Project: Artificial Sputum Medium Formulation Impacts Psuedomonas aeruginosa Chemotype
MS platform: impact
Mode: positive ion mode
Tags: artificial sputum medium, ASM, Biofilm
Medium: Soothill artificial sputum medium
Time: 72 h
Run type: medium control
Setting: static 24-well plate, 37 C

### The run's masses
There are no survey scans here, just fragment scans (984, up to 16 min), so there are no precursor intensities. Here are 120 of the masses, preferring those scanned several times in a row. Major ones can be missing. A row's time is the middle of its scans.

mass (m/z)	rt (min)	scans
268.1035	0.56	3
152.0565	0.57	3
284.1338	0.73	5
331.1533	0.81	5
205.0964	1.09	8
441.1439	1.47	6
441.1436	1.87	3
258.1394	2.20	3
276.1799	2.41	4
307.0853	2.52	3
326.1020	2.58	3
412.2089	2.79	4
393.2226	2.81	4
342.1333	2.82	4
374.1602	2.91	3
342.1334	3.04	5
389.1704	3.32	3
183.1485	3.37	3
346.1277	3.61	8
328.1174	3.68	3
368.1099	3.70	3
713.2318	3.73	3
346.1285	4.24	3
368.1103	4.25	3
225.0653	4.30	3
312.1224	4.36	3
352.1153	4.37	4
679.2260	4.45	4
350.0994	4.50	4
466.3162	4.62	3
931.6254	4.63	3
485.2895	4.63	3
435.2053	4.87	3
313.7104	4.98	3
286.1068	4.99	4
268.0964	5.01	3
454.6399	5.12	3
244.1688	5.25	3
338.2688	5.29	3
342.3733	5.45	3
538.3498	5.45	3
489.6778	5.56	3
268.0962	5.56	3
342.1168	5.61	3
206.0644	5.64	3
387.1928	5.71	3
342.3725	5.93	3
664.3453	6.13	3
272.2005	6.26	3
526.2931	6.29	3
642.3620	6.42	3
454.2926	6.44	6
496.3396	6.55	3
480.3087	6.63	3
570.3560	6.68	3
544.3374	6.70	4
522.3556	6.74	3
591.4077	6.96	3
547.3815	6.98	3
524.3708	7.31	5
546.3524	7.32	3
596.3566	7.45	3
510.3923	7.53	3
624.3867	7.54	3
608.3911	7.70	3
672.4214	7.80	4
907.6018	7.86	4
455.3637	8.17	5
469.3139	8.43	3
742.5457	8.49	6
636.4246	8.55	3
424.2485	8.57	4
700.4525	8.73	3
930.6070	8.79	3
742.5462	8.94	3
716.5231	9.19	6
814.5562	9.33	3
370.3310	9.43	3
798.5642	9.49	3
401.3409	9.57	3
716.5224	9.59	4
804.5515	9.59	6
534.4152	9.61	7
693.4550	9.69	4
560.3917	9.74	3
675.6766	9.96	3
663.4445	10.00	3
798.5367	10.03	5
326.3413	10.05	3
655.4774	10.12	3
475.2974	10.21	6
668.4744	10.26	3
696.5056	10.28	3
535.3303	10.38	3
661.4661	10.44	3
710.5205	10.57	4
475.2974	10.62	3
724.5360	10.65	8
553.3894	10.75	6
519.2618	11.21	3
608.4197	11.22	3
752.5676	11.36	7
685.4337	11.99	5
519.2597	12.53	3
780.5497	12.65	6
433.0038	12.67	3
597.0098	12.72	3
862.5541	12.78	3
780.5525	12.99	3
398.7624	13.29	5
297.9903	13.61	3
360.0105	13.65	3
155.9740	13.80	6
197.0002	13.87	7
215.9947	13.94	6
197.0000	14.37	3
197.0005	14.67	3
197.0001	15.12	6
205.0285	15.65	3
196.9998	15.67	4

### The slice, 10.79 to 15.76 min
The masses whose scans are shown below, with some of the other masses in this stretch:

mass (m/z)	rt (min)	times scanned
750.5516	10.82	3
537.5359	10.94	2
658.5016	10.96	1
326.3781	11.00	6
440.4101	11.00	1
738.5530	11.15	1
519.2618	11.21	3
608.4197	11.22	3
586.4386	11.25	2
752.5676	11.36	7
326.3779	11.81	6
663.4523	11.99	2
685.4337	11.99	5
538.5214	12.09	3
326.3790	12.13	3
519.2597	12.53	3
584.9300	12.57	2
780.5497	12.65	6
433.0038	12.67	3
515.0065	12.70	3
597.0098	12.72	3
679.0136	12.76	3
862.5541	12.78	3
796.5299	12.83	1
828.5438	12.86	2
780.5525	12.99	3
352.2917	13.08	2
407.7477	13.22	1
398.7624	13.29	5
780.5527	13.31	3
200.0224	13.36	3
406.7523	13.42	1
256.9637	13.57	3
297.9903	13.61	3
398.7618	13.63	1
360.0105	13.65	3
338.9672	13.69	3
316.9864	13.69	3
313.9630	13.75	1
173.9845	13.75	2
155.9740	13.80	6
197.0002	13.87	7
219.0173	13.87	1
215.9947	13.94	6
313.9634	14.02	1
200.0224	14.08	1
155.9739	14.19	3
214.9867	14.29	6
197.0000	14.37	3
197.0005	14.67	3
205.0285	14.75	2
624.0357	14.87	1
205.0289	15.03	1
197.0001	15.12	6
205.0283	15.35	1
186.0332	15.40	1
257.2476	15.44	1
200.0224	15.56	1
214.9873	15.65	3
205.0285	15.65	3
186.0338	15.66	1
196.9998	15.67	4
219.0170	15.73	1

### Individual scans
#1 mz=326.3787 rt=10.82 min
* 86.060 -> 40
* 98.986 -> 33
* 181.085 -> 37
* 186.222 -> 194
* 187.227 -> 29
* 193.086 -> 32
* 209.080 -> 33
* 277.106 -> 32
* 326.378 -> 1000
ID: [M]+ of C22H48N; a weak lead is Didecyl-dimethylammonium, CCCCCCCCCC[N+](C)(C)CCCCCCCCCC or something close to it.

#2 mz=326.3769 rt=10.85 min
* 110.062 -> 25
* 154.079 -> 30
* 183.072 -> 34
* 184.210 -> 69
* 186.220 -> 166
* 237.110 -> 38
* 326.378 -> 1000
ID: [M]+ of C22H48N; a weak lead is Didecyl-dimethylammonium, CCCCCCCCCC[N+](C)(C)CCCCCCCCCC or something close to it.

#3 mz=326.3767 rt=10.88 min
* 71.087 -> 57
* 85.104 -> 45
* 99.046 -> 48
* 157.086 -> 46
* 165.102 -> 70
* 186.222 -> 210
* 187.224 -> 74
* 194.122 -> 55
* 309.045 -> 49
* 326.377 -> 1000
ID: [M]+ of C22H48N; a weak lead is Didecyl-dimethylammonium, CCCCCCCCCC[N+](C)(C)CCCCCCCCCC or something close to it.

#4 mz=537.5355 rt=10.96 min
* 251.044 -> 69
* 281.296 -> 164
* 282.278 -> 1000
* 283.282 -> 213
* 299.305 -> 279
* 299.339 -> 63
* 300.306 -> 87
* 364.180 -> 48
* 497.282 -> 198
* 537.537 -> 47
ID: Ion C34H69N2O2+, likely [M+H]+ of C34H68N2O2; structure open. This scan alone may not settle the call. Estimated probability 0.93.
Possible structures for C34H68N2O2 [M+H]+ (probability): N-[2-(hexadecanoylamino)ethyl]hexadecanamide, CCCCCCCCCCCCCCCC(=O)NCCNC(=O)CCCCCCCCCCCCCCC: 0.45 | not listed: 0.55
Peak formulas, by exact mass: m/z 281.296 C18H37N2+ | m/z 282.278 C18H36NO+ | m/z 299.305 C18H39N2O+ | m/z 537.537 C34H69N2O2+ (precursor)

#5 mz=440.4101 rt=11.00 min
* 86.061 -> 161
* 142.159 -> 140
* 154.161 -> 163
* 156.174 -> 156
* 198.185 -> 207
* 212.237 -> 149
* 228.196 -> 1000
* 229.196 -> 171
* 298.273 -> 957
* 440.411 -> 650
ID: Tentative formulas, best first: C27H54NO3+, score 0.88. Top candidate: [M+H]+ of C27H53NO3. Assuming C27H54NO3+: assigned ions: 298.273 C18H36NO2+, 229.196 C17H25+, 228.196 C13H26NO2+, 212.237 C14H30N+, 198.185 C12H24NO+, 156.174 C10H22N+, 142.159 C9H20N+, 86.061 C4H8NO+.

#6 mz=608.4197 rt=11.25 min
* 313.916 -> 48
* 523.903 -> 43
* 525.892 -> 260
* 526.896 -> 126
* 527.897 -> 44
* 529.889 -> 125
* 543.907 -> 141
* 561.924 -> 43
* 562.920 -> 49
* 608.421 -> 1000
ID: Ion formula probably C36H60NNaO3P+. This ion alone may not settle the call.

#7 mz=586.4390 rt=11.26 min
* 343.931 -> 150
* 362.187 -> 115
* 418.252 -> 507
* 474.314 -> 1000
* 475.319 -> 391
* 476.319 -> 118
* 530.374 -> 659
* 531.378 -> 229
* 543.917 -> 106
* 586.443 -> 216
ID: Ion C36H61NO3P+, likely [M+H]+ of C36H60NO3P; structure open. Estimated probability 0.76. Class: Benzene and substituted derivatives. This scan alone may not settle the call.
Peak formulas, by exact mass: m/z 362.187 C20H29NO3P+ | m/z 418.252 C24H37NO3P+ | m/z 474.314 C28H45NO3P+ | m/z 530.374 C32H53NO3P+ | m/z 586.443 C36H61NO3P+ (precursor)

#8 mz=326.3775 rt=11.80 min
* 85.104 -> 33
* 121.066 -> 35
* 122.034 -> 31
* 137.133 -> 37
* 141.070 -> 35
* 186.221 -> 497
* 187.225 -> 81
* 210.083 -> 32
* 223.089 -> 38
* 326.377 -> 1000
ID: [M]+ of C22H48N; a weak lead is Didecyl-dimethylammonium, CCCCCCCCCC[N+](C)(C)CCCCCCCCCC or something close to it. Estimated probability 0.62.
Peak formulas, by exact mass: m/z 186.221 C12H28N+ | m/z 326.377 C22H48N+ (precursor)

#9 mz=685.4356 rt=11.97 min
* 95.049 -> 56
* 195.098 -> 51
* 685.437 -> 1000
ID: [M+Na]+ of C42H63O4P, probably Tris(2,4-di-tert-butylphenyl)phosphate, CC(C)(C)c1ccc(OP(=O)(Oc2ccc(C(C)(C)C)cc2C(C)(C)C)Oc2ccc(C(C)(C)C)cc2C(C)(C)C)c(C(C)(C)C)c1. This ion alone may not settle the call. Estimated probability 0.78.
Peak formulas, by exact mass: m/z 95.049 C6H7O+ | m/z 685.437 C42H63NaO4P+ (precursor)

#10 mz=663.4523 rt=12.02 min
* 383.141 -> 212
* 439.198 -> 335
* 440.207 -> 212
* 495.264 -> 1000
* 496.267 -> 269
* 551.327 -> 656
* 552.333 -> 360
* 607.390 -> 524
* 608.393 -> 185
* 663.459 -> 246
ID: Appears at about the same time as scan 9, and together they fit one molecule, C42H63O4P, as [M+Na]+ there and [M+H]+ here. [M+H]+, C42H63O4P, CC(C)(C)c1ccc(OP(=O)(Oc2ccc(C(C)(C)C)cc2C(C)(C)C)Oc2ccc(C(C)(C)C)cc2C(C)(C)C)c(C(C)(C)C)c1, Tris(2,4-di-tert-butylphenyl)phosphate [level 2].
Peak formulas, by exact mass: m/z 383.141 C22H24O4P+ | m/z 495.264 C30H40O4P+ | m/z 551.327 C34H48O4P+ | m/z 607.390 C38H56O4P+ | m/z 663.459 C42H64O4P+ (precursor)

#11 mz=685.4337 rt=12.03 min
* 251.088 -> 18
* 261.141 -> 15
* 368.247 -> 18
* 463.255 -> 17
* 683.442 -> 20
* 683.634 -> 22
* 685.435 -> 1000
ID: Ion formula C42H63NaO4P+; adduct and structure open. This ion alone may not settle the call.

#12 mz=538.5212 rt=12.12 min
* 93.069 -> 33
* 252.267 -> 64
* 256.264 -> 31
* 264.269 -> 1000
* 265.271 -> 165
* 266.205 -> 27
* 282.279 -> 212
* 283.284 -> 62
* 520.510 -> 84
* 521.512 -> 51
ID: Fragments are those of a ceramide. Mass fits Cer 18:1;O2/16:0, C34H67NO3, as [M+H]+. Double-bond positions are not determined.
Peak formulas, by exact mass: m/z 252.267 C17H34N+ | m/z 264.269 C18H34N+ | m/z 282.279 C18H36NO+ | m/z 520.510 C34H66NO2+

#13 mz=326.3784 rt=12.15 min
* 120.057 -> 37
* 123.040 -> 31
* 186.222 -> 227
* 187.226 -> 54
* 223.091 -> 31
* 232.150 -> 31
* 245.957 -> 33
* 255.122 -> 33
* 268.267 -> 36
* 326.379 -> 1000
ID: Ion formula C22H48N+; adduct and structure open. This scan alone may not settle the call.

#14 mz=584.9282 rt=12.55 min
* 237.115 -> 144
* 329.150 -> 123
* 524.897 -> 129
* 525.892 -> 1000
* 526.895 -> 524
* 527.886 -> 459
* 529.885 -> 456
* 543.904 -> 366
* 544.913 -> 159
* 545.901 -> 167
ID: Likely inorganic or metal-containing ion. This scan alone may not settle the call. Estimated probability 0.78.

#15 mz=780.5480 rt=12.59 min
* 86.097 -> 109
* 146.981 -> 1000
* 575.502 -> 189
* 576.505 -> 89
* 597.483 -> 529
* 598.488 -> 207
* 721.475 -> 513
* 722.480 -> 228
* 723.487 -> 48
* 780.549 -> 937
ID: Ion C42H80NNaO8P+, likely [M+Na]+ of C42H80NO8P; structure open. Estimated probability 0.74.
Peak formulas, by exact mass: m/z 146.981 C2H5NaO4P+ | m/z 721.475 C39H71NaO8P+ | m/z 780.549 C42H80NNaO8P+ (precursor)

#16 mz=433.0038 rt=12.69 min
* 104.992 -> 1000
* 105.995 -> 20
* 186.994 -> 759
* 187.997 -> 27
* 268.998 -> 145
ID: Probably not a sample metabolite as such: salt cluster ion, C10H15O10Na6+. Estimated probability 0.68.

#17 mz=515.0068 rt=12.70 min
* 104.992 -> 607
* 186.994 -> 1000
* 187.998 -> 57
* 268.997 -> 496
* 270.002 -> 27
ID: Tentative formulas, best first: C18H15N2O12S2+, score 0.11.

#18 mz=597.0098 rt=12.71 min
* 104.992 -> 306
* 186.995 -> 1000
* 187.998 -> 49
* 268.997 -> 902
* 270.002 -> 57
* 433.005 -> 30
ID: Probably not a sample metabolite as such: salt cluster ion, C14H21O14Na8+. Estimated probability 0.85.

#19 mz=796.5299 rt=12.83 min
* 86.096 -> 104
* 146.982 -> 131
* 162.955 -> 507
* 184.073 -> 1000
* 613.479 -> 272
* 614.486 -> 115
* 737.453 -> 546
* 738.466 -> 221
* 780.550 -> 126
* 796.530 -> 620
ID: Probably PC 34:2, C42H80NO8P, as [M+K]+. This scan alone may not settle the call. Estimated probability 0.79.
Peak formulas, by exact mass: m/z 86.096 C5H12N+ | m/z 162.955 C2H5KO4P+ | m/z 737.453 C39H71KO8P+ | m/z 796.530 C42H80KNO8P+ (precursor)

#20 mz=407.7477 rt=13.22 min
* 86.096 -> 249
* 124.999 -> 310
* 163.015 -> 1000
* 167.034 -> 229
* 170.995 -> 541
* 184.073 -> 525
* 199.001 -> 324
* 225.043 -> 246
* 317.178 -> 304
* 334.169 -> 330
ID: Small ions: 86.096 C5H12N+.

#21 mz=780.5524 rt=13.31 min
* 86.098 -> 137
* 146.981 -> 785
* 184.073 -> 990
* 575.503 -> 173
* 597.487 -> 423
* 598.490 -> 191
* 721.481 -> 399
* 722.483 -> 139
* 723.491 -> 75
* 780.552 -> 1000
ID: Ion formula probably C42H80NNaO8P+. Estimated probability 0.62.
Peak formulas, by exact mass: m/z 146.981 C2H5NaO4P+ | m/z 721.481 C39H71NaO8P+ | m/z 723.491 C39H73NaO8P+ | m/z 780.552 C42H80NNaO8P+ (precursor)

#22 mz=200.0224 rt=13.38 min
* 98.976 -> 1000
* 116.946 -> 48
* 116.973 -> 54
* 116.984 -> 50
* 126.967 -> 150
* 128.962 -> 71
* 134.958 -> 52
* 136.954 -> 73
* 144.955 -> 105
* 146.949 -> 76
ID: Likely inorganic or metal-containing ion. Estimated probability 0.80.

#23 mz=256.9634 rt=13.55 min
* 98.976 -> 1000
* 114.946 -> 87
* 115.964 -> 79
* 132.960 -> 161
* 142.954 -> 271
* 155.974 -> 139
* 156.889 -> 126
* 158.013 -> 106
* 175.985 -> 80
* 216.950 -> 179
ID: Likely inorganic or metal-containing ion. Estimated probability 0.65.

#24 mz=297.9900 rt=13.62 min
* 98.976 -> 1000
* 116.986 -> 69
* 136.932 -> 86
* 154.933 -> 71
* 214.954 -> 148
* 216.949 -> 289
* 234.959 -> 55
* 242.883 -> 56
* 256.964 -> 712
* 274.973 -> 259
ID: Likely inorganic or metal-containing ion. Estimated probability 0.80.

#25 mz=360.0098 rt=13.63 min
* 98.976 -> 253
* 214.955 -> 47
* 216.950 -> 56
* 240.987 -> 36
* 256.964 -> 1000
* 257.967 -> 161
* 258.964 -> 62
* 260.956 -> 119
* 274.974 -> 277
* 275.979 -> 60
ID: Likely inorganic or metal-containing ion. Estimated probability 0.80.

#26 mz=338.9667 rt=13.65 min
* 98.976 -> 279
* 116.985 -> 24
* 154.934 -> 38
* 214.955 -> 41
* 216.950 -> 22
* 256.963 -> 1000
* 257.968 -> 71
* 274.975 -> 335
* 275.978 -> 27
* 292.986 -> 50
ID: Likely inorganic or metal-containing ion. Estimated probability 0.80.

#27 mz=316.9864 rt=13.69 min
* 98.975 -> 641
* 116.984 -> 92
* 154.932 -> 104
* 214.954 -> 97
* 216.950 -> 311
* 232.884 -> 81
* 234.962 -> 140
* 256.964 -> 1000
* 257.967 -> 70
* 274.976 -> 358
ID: Likely inorganic or metal-containing ion. Estimated probability 0.80.

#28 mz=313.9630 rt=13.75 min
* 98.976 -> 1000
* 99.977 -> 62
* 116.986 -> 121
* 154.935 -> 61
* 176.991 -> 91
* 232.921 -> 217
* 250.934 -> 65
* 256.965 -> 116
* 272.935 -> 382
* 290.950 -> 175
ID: Likely inorganic or metal-containing ion. Estimated probability 0.80.

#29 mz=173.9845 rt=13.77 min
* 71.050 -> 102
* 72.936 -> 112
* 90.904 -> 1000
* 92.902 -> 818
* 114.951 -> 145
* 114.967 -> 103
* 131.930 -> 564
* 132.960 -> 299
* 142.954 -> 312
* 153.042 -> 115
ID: Likely inorganic or metal-containing ion. Estimated probability 0.80.

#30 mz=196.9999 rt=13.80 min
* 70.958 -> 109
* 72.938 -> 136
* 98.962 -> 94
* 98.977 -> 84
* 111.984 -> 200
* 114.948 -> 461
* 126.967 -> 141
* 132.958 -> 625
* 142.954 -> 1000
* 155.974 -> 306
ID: Likely inorganic or metal-containing ion. Estimated probability 0.80.

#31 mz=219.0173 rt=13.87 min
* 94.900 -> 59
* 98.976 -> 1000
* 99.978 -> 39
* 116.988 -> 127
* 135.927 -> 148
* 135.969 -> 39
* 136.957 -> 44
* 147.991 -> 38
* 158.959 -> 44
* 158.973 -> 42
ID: Likely inorganic or metal-containing ion. Estimated probability 0.80.

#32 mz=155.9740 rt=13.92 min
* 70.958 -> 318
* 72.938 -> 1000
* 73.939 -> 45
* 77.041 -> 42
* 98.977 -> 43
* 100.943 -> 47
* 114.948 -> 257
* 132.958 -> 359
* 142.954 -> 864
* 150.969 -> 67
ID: Likely inorganic or metal-containing ion. Estimated probability 0.80.

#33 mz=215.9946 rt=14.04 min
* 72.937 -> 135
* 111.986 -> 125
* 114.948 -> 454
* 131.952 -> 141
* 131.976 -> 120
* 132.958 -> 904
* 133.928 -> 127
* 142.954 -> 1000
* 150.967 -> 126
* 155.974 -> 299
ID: Likely inorganic or metal-containing ion. Estimated probability 0.80.

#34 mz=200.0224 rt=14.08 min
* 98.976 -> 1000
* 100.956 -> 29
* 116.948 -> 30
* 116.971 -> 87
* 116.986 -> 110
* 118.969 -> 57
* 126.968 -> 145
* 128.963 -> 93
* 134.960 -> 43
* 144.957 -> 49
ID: Likely inorganic or metal-containing ion. Estimated probability 0.80.

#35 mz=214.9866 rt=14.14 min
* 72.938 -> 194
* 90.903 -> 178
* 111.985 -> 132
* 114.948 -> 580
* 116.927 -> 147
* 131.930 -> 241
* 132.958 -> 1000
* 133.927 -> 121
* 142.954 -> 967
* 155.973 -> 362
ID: Likely inorganic or metal-containing ion. Estimated probability 0.80.

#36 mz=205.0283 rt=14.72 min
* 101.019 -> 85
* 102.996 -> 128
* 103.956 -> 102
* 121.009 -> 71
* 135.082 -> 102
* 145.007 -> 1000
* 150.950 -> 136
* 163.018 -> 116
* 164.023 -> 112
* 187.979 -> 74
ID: Neutral losses: C2H2O to 163.018, C2H4O2 to 145.007.

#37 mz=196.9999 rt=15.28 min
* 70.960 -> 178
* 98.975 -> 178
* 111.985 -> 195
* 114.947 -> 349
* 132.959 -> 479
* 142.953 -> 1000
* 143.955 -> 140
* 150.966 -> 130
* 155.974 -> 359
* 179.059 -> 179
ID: Likely inorganic or metal-containing ion. Estimated probability 0.80.

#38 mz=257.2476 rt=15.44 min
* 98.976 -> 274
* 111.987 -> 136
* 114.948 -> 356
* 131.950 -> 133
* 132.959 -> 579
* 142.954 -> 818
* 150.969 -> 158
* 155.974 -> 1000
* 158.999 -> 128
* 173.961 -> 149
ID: Likely inorganic or metal-containing ion. Estimated probability 0.80.

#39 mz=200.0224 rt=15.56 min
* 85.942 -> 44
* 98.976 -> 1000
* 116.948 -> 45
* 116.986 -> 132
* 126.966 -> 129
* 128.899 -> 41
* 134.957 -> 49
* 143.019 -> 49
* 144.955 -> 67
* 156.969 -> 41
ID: Likely inorganic or metal-containing ion. Estimated probability 0.80.

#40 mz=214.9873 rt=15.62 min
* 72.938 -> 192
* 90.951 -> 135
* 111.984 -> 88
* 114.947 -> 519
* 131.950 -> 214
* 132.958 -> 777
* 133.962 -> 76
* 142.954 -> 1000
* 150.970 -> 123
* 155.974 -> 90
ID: Likely inorganic or metal-containing ion. Estimated probability 0.80.

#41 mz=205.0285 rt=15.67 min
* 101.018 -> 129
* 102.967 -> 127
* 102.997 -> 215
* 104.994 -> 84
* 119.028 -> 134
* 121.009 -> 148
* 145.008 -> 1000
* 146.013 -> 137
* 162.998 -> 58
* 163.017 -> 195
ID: Neutral losses: C2H2O to 163.017, C2H4O2 to 145.008, C3H2O3 to 119.028.

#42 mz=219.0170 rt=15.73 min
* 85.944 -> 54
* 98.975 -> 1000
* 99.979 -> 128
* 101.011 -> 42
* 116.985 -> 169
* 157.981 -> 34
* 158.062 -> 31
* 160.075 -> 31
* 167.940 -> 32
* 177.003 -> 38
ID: Likely inorganic or metal-containing ion. Estimated probability 0.80.

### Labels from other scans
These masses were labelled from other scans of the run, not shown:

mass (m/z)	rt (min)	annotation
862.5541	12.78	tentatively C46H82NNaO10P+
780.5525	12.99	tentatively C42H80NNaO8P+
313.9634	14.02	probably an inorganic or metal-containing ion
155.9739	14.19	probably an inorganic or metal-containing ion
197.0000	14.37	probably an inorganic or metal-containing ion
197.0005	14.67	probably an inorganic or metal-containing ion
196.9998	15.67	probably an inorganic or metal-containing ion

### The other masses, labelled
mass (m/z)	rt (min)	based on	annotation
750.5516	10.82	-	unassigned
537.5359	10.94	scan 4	probably C34H68N2O2 [M+H]+
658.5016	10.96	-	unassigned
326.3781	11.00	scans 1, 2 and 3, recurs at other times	tentatively Didecyl-dimethylammonium or an isomer, C22H48N [M]+, usually a lab contaminant (perhaps background, or a peak's tail)
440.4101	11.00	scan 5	unassigned
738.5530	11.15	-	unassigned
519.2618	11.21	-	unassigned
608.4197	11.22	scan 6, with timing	probably [M+Na]+ of the molecule that gives 586.4386 (C36H60NO3P)
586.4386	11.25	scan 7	probably C36H60NO3P [M+H]+
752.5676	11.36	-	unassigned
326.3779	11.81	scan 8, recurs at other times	tentatively Didecyl-dimethylammonium or an isomer, C22H48N [M]+, usually a lab contaminant (perhaps background, or a peak's tail)
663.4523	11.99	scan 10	putatively Tris(2,4-di-tert-butylphenyl)phosphate, C42H63O4P [M+H]+, usually a lab contaminant
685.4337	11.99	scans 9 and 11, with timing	probably [M+Na]+ of the molecule that gives 663.4523 (putatively Tris(2,4-di-tert-butylphenyl)phosphate), usually a lab contaminant
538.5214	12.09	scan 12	Cer 18:1;O2/16:0, C34H67NO3 [M+H]+
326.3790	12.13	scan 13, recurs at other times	probably C22H48N+ (perhaps background, or a peak's tail)
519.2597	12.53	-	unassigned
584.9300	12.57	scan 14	probably an inorganic or metal-containing ion
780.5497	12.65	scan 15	probably C42H80NO8P [M+Na]+
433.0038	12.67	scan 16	probably a salt cluster ion
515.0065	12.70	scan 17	unassigned
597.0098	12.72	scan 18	probably a salt cluster ion
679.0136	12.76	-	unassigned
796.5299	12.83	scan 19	likely PC 34:2, C42H80NO8P [M+K]+
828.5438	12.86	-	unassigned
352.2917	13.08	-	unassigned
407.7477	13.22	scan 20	unassigned
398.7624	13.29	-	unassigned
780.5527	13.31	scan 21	tentatively C42H80NNaO8P+
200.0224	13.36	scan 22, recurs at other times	probably an inorganic or metal-containing ion (perhaps background, or a peak's tail)
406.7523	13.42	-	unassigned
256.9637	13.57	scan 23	probably an inorganic or metal-containing ion
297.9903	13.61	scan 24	probably an inorganic or metal-containing ion
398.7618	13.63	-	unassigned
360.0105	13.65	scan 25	probably an inorganic or metal-containing ion
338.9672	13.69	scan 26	probably an inorganic or metal-containing ion
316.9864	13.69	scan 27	probably an inorganic or metal-containing ion
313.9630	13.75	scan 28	probably an inorganic or metal-containing ion
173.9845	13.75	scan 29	probably an inorganic or metal-containing ion
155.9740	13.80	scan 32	probably an inorganic or metal-containing ion
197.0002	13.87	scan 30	probably an inorganic or metal-containing ion
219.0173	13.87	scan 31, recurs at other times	probably an inorganic or metal-containing ion (perhaps background, or a peak's tail)
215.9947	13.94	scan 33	probably an inorganic or metal-containing ion
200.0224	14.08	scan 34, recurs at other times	probably an inorganic or metal-containing ion (perhaps background, or a peak's tail)
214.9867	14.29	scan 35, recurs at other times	probably an inorganic or metal-containing ion (perhaps background, or a peak's tail)
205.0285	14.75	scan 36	unassigned
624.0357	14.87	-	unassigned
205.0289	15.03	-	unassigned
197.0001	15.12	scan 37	probably an inorganic or metal-containing ion
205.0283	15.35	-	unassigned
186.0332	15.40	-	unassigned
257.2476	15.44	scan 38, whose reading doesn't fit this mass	unassigned
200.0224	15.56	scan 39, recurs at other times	probably an inorganic or metal-containing ion (perhaps background, or a peak's tail)
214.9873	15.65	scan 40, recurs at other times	probably an inorganic or metal-containing ion (perhaps background, or a peak's tail)
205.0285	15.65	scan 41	unassigned
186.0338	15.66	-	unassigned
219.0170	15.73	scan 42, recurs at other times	probably an inorganic or metal-containing ion (perhaps background, or a peak's tail)

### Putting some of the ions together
- At 11.25 min, 2 masses probably come from one molecule, C36H60NO3P: 586.4386 [M+H]+ and 608.4197 [M+Na]+.
- At 11.99 min, 2 masses probably come from one molecule, putatively Tris(2,4-di-tert-butylphenyl)phosphate (C42H63O4P), usually a lab contaminant: 663.4523 [M+H]+ and 685.4337 [M+Na]+.